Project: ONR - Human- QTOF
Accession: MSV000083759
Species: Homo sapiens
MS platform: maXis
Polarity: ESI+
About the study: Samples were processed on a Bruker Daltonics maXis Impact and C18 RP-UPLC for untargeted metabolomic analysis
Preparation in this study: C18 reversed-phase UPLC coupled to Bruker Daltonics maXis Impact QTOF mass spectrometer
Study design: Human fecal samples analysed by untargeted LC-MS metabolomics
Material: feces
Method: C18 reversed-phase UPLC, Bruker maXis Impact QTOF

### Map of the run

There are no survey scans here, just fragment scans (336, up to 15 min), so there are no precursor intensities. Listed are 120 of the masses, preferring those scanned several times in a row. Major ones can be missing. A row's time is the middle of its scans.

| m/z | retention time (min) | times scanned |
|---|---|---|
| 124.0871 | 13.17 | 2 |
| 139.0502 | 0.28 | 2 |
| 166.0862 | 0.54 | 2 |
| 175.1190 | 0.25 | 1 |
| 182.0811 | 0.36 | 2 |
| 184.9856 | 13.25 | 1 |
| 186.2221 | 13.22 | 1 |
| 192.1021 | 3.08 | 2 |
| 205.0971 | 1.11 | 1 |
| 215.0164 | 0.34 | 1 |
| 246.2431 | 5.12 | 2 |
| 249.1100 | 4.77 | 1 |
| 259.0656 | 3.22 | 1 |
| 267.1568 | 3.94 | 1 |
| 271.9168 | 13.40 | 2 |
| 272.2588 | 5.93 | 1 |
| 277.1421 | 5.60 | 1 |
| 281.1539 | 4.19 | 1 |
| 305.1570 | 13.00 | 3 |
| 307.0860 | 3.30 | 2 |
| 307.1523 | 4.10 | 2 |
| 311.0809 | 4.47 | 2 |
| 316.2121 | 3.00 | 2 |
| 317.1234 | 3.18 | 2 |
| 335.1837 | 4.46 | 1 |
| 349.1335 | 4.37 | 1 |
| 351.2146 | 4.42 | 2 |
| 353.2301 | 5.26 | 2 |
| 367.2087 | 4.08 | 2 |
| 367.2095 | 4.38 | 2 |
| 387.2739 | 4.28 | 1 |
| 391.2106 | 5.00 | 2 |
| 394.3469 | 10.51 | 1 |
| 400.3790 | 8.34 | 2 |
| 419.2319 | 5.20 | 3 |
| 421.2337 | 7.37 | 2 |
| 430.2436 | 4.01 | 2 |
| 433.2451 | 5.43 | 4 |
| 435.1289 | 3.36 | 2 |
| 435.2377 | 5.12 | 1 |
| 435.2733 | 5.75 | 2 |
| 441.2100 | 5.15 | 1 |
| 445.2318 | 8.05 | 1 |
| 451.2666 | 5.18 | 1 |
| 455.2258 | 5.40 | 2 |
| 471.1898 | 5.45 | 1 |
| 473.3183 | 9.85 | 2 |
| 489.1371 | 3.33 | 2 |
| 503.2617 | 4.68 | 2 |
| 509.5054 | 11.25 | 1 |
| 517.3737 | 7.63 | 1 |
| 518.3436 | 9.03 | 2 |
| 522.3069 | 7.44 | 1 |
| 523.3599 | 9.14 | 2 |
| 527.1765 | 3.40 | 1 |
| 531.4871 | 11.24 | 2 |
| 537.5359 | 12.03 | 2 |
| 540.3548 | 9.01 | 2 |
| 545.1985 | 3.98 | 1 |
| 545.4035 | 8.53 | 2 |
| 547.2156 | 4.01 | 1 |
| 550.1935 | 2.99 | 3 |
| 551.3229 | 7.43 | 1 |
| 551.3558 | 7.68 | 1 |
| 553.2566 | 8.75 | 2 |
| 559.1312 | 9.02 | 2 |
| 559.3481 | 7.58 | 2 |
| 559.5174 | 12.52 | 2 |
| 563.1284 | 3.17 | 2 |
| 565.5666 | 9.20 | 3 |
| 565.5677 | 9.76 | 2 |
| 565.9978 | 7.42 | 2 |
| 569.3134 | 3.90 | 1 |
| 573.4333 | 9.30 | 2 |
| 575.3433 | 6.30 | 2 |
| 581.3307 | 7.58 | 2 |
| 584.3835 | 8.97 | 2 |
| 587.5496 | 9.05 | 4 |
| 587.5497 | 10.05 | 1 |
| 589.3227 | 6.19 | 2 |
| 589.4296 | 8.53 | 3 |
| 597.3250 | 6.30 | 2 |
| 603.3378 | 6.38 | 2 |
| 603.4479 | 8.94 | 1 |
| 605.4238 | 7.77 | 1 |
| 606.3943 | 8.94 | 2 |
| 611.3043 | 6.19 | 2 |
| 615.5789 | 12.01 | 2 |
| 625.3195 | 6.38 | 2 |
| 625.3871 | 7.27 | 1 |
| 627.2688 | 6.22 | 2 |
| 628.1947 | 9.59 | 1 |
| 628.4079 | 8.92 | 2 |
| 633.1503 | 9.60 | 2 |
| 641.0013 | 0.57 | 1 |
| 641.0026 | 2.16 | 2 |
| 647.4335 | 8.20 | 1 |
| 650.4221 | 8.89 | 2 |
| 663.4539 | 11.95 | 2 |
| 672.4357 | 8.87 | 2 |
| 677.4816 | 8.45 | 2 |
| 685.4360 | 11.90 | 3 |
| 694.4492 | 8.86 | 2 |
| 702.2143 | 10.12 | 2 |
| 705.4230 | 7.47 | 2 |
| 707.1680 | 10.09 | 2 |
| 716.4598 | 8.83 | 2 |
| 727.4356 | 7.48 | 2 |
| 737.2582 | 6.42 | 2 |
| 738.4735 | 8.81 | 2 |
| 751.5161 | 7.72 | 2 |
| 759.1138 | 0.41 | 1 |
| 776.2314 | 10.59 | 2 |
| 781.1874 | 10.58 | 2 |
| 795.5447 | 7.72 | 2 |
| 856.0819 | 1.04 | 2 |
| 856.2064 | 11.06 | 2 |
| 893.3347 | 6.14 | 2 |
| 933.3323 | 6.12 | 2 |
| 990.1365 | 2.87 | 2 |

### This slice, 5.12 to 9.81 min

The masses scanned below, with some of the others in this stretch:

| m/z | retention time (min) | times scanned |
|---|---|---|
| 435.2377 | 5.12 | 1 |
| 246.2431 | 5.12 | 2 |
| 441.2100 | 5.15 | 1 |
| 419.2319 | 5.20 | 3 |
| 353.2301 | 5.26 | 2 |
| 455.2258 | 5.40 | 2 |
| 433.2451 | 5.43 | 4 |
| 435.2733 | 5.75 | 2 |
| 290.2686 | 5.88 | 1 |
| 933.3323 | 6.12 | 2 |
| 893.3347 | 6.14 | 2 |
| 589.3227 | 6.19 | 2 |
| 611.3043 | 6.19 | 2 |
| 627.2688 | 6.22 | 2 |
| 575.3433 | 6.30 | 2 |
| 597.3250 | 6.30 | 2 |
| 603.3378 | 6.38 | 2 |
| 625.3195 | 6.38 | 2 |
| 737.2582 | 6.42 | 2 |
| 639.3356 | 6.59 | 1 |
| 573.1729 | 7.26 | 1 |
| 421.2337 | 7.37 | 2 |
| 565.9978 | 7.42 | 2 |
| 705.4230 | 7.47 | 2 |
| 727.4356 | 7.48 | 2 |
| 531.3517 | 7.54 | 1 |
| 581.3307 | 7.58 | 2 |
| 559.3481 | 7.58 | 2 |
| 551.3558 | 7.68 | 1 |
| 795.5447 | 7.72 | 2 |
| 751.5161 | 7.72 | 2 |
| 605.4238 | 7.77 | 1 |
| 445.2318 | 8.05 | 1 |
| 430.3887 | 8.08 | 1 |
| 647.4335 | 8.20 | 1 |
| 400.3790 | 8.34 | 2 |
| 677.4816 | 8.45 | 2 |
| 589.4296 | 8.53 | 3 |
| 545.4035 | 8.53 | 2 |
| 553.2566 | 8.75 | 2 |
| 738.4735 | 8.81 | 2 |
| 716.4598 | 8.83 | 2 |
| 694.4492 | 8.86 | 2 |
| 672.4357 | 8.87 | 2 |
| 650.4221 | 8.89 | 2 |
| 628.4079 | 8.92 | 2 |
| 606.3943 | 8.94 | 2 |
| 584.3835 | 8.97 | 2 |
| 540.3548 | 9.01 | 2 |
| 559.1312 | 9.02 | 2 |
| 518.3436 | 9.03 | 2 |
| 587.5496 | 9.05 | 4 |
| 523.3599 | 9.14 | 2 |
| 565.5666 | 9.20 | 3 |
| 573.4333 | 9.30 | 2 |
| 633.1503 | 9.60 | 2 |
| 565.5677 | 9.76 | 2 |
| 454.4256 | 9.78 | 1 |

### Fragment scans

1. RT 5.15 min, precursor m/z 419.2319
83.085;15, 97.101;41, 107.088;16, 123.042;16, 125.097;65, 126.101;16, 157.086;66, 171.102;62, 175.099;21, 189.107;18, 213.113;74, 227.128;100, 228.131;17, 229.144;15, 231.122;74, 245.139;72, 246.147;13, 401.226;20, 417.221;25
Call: Fragments with one fitting formula: 97.101 C7H13+, 83.085 C6H11+.

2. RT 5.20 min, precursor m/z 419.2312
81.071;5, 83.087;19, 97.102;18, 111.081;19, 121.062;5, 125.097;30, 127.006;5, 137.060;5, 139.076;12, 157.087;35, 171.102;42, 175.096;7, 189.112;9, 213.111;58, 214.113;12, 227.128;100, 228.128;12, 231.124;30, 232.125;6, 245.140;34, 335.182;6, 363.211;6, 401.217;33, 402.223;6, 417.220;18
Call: Fragments with one fitting formula: 111.081 C7H11O+, 97.102 C7H13+, 81.071 C6H9+.

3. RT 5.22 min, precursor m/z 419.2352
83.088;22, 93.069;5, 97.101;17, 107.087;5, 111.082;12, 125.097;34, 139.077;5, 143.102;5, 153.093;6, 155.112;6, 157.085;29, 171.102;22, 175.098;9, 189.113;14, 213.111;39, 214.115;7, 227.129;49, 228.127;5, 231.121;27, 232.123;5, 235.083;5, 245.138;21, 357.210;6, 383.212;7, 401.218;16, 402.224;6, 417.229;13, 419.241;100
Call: Mass differences fit 2 H2O to 383.212. Fragments with one fitting formula: 125.097 C8H13O+, 107.087 C8H11+, 97.101 C7H13+.

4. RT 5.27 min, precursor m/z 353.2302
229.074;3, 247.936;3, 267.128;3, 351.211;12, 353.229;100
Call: Ion formula probably C18H34NaO5+. A better scan would help confirm this.

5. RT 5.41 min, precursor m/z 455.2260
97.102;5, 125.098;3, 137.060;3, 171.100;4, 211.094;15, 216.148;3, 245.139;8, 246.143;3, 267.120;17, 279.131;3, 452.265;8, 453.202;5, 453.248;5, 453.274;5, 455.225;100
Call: Ion formula probably C21H36NaO9+.
Peak assignments: 455.225 = precursor | 267.120 = C12H20NaO5+ | 245.139 = C12H21O5+ | 211.094 = C9H16NaO4+ | 137.060 = C8H9O2+ | 97.102 = C7H13+

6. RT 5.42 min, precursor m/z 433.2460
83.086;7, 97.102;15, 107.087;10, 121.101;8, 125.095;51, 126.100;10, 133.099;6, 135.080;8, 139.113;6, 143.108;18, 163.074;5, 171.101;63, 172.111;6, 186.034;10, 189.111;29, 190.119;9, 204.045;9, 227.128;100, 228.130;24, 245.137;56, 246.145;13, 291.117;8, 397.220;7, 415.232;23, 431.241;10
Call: Candidate ion formulas, none certain: C22H33N4O5+, score 0.11. Fragments with one fitting formula: 143.108 C8H15O2+, 139.113 C9H15O+, 121.101 C9H13+, 107.087 C8H11+, 97.102 C7H13+, 83.086 C6H11+.

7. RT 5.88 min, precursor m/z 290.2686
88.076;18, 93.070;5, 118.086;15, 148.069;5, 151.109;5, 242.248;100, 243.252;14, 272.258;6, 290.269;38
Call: Ion C16H36NO3+, likely [M+H]+ of C16H35NO3; structure open. (p = 0.81). Likely class: Organonitrogen compounds.
Ranked candidates for C16H35NO3 [M+H]+: 46% N,N-bis(2-hydroxyethyl)dodecan-1-amine oxide, CCCCCCCCCCCC[N+]([O-])(CCO)CCO | 54% something else
Peak assignments: 290.269 = precursor | 272.258 = C16H34NO2+ (loss of H2O) | 242.248 = C15H32NO+ (loss of CH4O2) | 118.086 = C5H12NO2+ | 93.070 = C7H9+ | 88.076 = C4H10NO+

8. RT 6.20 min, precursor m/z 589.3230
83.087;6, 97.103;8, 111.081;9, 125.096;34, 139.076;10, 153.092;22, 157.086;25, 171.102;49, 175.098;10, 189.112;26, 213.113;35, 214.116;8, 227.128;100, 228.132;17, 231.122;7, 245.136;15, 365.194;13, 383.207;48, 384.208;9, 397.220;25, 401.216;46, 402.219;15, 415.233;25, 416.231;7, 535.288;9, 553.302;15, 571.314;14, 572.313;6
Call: Ion formula probably C29H49O12+.
Peak assignments: 571.314 = C29H47O11+ (loss of H2O) | 553.302 = C29H45O10+ (loss of 2 H2O) | 535.288 = C29H43O9+ (loss of 3 H2O) | 415.233 = C21H35O8+ | 401.216 = C20H33O8+ | 397.220 = C21H33O7+ | 383.207 = C20H31O7+ | 365.194 = C20H29O6+ | 231.122 = C11H19O5+ | 227.128 = C12H19O4+ | 213.113 = C11H17O4+ | 189.112 = C9H17O4+ | 171.102 = C9H15O3+ | 157.086 = C8H13O3+ | 153.092 = C9H13O2+ | 139.076 = C8H11O2+ | 125.096 = C8H13O+ | 111.081 = C7H11O+

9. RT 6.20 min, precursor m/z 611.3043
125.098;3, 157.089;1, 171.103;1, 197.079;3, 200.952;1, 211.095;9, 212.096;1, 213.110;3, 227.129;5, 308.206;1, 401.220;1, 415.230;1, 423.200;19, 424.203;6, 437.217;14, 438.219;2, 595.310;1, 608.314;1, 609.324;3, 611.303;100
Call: Ion formula probably C29H48NaO12+.
Peak assignments: 611.303 = precursor | 401.220 = C20H33O8+ | 227.129 = C12H19O4+ | 213.110 = C9H18NaO4+ | 211.095 = C9H16NaO4+ | 197.079 = C8H14NaO4+

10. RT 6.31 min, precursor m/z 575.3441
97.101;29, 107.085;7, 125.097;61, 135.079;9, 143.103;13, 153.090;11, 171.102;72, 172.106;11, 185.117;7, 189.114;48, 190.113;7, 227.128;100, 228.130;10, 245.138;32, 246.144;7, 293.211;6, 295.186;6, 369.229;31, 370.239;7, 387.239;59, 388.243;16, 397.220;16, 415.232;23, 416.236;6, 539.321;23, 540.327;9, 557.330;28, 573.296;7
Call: Ion formula probably C29H51O11+.
Peak assignments: 557.330 = C29H49O10+ (loss of H2O) | 539.321 = C29H47O9+ (loss of 2 H2O) | 415.232 = C21H35O8+ | 397.220 = C21H33O7+ | 387.239 = C20H35O7+ | 369.229 = C20H33O6+ | 293.211 = C18H29O3+ | 245.138 = C12H21O5+ | 227.128 = C12H19O4+ | 189.114 = C9H17O4+ | 185.117 = C10H17O3+ | 171.102 = C9H15O3+ | 153.090 = C9H13O2+ | 125.097 = C8H13O+ | 107.085 = C8H11+ | 97.101 = C7H13+

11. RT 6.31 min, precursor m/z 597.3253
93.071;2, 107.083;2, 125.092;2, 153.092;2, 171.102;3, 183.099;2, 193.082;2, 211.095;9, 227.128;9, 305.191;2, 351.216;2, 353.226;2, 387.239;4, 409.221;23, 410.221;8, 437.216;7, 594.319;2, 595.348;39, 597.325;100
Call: The ion is C29H50NaO11+. (p = 0.98). Likely class: Glycerolipids.
Peak assignments: 597.325 = precursor | 437.216 = C21H34NaO8+ | 387.239 = C20H35O7+ | 305.191 = C22H25O+ | 227.128 = C12H19O4+ | 211.095 = C9H16NaO4+ | 193.082 = C9H14NaO3+ | 183.099 = C8H16NaO3+ | 171.102 = C9H15O3+ | 153.092 = C9H13O2+

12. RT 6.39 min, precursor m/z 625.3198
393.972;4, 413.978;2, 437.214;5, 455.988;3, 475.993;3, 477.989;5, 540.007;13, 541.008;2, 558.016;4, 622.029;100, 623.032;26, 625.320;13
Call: Ion formula probably C30H50NaO12+. A better scan would help confirm this. Much of the strong signal is not assigned to this ion.

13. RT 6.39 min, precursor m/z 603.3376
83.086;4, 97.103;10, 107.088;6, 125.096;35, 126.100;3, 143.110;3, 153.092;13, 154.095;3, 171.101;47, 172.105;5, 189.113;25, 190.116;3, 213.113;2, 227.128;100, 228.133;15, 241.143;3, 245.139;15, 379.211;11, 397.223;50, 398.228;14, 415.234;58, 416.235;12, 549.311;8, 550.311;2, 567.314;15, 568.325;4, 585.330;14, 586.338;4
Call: Ion formula probably C30H51O12+.
Peak assignments: 585.330 = C30H49O11+ (loss of H2O) | 567.314 = C30H47O10+ (loss of 2 H2O) | 549.311 = C30H45O9+ (loss of 3 H2O) | 415.234 = C21H35O8+ | 397.223 = C21H33O7+ | 379.211 = C21H31O6+ | 245.139 = C12H21O5+ | 227.128 = C12H19O4+ | 189.113 = C9H17O4+ | 171.101 = C9H15O3+ | 153.092 = C9H13O2+ | 125.096 = C8H13O+

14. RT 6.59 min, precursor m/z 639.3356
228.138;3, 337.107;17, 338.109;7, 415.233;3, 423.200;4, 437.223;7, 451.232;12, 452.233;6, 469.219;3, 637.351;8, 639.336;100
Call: Ion formula probably C31H52NaO12+.

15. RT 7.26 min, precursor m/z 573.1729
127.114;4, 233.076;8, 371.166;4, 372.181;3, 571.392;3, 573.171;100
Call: Ion formula probably C30H30NaO10+. A better scan would help confirm this.

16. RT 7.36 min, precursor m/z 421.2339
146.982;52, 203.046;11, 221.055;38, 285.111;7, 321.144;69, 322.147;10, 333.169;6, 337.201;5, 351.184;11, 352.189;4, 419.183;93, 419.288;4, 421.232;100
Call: Ion C18H39NaO7P+, likely [M+Na]+ of C18H39O7P; structure open. (p = 0.92). Likely class: Organic phosphoric acids and derivatives.
Ranked candidates for C18H39O7P [M+Na]+: 16% Tri(butoxyethyl)phosphate, CCCCOCCOP(=O)(OCCOCCCC)OCCOCCCC | 84% something else
Peak assignments: 421.232 = precursor | 321.144 = C12H27NaO6P+ | 285.111 = C10H22O7P+ | 221.055 = C6H15NaO5P+ | 146.982 = C2H5NaO4P+

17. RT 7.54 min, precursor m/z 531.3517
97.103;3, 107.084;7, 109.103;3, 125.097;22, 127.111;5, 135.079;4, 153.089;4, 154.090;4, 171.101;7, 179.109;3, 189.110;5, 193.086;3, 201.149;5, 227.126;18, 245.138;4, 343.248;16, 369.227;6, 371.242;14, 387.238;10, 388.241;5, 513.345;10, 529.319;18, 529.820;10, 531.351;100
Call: Ion formula probably C28H51O9+.
Peak assignments: 531.351 = precursor | 513.345 = C28H49O8+ (loss of H2O) | 387.238 = C20H35O7+ | 371.242 = C20H35O6+ | 369.227 = C20H33O6+ | 343.248 = C19H35O5+ | 245.138 = C12H21O5+ | 201.149 = C11H21O3+ | 193.086 = C11H13O3+ | 171.101 = C9H15O3+ | 135.079 = C9H11O+ | 127.111 = C8H15O+ | 125.097 = C8H13O+

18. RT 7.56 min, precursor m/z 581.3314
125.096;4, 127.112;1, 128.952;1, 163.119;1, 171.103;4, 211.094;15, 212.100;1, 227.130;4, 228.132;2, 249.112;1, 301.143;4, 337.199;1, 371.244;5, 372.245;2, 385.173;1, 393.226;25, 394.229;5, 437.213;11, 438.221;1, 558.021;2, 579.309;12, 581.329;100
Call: Ion formula probably C29H50NaO10+.
Peak assignments: 581.329 = precursor | 437.213 = C21H34NaO8+ | 371.244 = C20H35O6+ | 227.130 = C12H19O4+ | 211.094 = C9H16NaO4+ | 171.103 = C9H15O3+ | 127.112 = C8H15O+ | 125.096 = C8H13O+

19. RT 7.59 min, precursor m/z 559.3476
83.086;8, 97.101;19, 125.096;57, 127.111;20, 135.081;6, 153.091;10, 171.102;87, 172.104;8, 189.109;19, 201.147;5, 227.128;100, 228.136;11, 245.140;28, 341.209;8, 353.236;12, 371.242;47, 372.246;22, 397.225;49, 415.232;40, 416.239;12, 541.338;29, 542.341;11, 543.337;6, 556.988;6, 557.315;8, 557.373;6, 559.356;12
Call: Ion formula probably C29H51O10+.
Peak assignments: 541.338 = C29H49O9+ (loss of H2O) | 416.239 = C21H36O8+• | 415.232 = C21H35O8+ | 397.225 = C21H33O7+ | 371.242 = C20H35O6+ | 245.140 = C12H21O5+ | 227.128 = C12H19O4+ | 201.147 = C11H21O3+ | 171.102 = C9H15O3+ | 153.091 = C9H13O2+ | 135.081 = C9H11O+ | 127.111 = C8H15O+ | 125.096 = C8H13O+ | 97.101 = C7H13+ | 83.086 = C6H11+

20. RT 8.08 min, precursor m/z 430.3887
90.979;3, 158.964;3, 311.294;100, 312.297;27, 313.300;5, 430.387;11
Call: Tentatively bis(2-hydroxyethyl)-methyl-(2-octadecanoyloxyethyl)azanium, CCCCCCCCCCCCCCCCCC(=O)OCC[N+](C)(CCO)CCO or a related isomer (C25H52NO4, [M]+). (p = 0.62).
Peak assignments: 430.387 = precursor | 311.294 = C20H39O2+

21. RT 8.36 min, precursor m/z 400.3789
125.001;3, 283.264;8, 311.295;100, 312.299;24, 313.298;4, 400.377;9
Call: Ion formula probably C24H50NO3+. (p = 0.86).
Ranked candidates for C24H50NO3 [M]+: 45% 2-hydroxyethyl-dimethyl-(2-octadecanoyloxyethyl)azanium, CCCCCCCCCCCCCCCCCC(=O)OCC[N+](C)(C)CCO | 55% something else
Peak assignments: 400.377 = precursor | 311.295 = C20H39O2+ (loss of C4H11NO) | 283.264 = C18H35O2+

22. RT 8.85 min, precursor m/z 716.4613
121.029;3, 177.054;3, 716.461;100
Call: Likely CCCCCCCCC=CCCCCCCCCOCCOCCOCCOCCOCCOCCOCCOC(=O)CS(=O)(=O)O or a close isomer (C34H66O12S, [M+NH4]+). A better scan would help confirm this. (p = 0.72).
Peak assignments: 716.461 = precursor | 177.054 = C10H9O3+ | 121.029 = C7H5O2+

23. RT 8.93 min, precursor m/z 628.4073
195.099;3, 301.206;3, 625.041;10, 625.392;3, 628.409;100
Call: Ion formula probably C30H62NO10S+. A better scan would help confirm this.

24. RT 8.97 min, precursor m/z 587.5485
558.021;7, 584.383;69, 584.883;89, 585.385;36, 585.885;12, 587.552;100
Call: Ion formula probably C36H72N2NaO2+. Another ion of the same compound would help confirm this. Much of the strong signal is not assigned to this ion.

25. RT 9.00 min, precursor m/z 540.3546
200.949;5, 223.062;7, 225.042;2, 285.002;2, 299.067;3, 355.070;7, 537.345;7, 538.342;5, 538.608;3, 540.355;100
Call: Likely siloxane background ion. (p = 0.95)

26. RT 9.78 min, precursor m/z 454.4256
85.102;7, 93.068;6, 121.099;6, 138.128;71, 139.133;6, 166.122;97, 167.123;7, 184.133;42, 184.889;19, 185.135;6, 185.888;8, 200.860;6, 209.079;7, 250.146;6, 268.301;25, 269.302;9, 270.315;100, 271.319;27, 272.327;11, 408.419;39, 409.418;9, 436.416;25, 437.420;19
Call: Tentatively 10-(octadecylamino)-10-oxodecanoic acid, CCCCCCCCCCCCCCCCCCNC(=O)CCCCCCCCC(=O)O or a related isomer (C28H55NO3, [M+H]+). (p = 0.69). Likely class: Fatty Acyls.
Peak assignments: 436.416 = C28H54NO2+ (loss of H2O) | 408.419 = C27H54NO+ (loss of CH2O2) | 270.315 = C18H40N+ | 268.301 = C18H38N+ | 184.133 = C10H18NO2+ | 166.122 = C10H16NO+ | 138.128 = C9H16N+ | 85.102 = C6H13+

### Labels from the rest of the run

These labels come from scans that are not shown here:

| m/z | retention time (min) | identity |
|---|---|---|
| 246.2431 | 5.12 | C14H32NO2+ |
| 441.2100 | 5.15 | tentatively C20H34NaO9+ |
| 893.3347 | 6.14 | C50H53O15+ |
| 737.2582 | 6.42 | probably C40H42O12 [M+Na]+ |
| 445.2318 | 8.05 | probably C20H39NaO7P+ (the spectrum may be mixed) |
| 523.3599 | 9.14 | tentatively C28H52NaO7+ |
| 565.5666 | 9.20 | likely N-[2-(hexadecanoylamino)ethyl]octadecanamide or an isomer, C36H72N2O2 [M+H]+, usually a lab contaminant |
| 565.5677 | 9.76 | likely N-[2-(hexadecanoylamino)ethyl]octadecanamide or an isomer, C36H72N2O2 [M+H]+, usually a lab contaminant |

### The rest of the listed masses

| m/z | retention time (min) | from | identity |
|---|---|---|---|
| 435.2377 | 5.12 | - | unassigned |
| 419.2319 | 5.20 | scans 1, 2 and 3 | unassigned |
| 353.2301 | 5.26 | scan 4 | tentatively C18H34NaO5+ |
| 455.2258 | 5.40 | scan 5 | tentatively C21H36NaO9+ |
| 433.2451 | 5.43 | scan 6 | unassigned |
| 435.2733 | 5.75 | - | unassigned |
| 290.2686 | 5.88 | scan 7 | probably C16H35NO3 [M+H]+ |
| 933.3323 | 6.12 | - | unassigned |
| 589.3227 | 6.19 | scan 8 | tentatively C29H49O12+ |
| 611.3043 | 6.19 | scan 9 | tentatively C29H48NaO12+ |
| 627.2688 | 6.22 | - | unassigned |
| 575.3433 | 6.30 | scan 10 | tentatively C29H51O11+ |
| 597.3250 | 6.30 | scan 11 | C29H50NaO11+ |
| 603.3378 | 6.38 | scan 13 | tentatively C30H51O12+ |
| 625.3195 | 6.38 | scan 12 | tentatively C30H50NaO12+ (the spectrum may be mixed) |
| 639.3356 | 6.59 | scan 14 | tentatively C31H52NaO12+ |
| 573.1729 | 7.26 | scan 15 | tentatively C30H30NaO10+ |
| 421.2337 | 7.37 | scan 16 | probably C18H39O7P [M+Na]+ |
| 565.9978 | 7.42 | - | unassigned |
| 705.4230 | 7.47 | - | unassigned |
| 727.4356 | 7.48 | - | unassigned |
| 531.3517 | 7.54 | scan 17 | tentatively C28H51O9+ |
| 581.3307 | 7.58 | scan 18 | tentatively C29H50NaO10+ |
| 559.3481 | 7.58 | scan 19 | tentatively C29H51O10+ |
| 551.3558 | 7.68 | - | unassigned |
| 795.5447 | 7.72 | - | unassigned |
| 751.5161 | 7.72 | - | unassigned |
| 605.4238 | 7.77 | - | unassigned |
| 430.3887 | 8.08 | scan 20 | tentatively bis(2-hydroxyethyl)-methyl-(2-octadecanoyloxyethyl)azanium or an isomer, C25H52NO4 [M]+, usually a lab contaminant |
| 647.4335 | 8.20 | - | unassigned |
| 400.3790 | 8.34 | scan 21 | tentatively C24H50NO3+ |
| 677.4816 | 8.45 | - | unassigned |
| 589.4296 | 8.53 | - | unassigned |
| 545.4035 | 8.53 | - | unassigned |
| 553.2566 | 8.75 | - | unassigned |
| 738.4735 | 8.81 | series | likely an ethoxylated polymer, one of a series 44.026 Da apart in neutral mass |
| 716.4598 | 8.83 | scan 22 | likely CCCCCCCCC=CCCCCCCCCOCCOCCOCCOCCOCCOCCOCCOC(=O)CS(=O)(=O)O or an isomer, C34H66O12S [M+NH4]+, usually a lab contaminant |
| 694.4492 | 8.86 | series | likely an ethoxylated polymer, one of a series 44.026 Da apart in neutral mass |
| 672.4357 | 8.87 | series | likely an ethoxylated polymer, one of a series 44.026 Da apart in neutral mass |
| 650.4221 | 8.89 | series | likely an ethoxylated polymer, one of a series 44.026 Da apart in neutral mass |
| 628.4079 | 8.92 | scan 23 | tentatively C30H62NO10S+, in a PEG-type series, so probably a contaminant |
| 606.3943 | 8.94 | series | likely an ethoxylated polymer, one of a series 44.026 Da apart in neutral mass |
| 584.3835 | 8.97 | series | likely an ethoxylated polymer, one of a series 44.026 Da apart in neutral mass |
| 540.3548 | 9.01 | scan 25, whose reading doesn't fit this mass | likely an ethoxylated polymer, one of a series 44.026 Da apart in neutral mass |
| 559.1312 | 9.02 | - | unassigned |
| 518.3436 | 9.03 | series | likely an ethoxylated polymer, one of a series 44.026 Da apart in neutral mass |
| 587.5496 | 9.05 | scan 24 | tentatively C36H72N2NaO2+ (the spectrum may be mixed) |
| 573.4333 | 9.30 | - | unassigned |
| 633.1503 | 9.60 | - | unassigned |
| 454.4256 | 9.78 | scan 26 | tentatively 10-(octadecylamino)-10-oxodecanoic acid or an isomer, C28H55NO3 [M+H]+, usually a lab contaminant |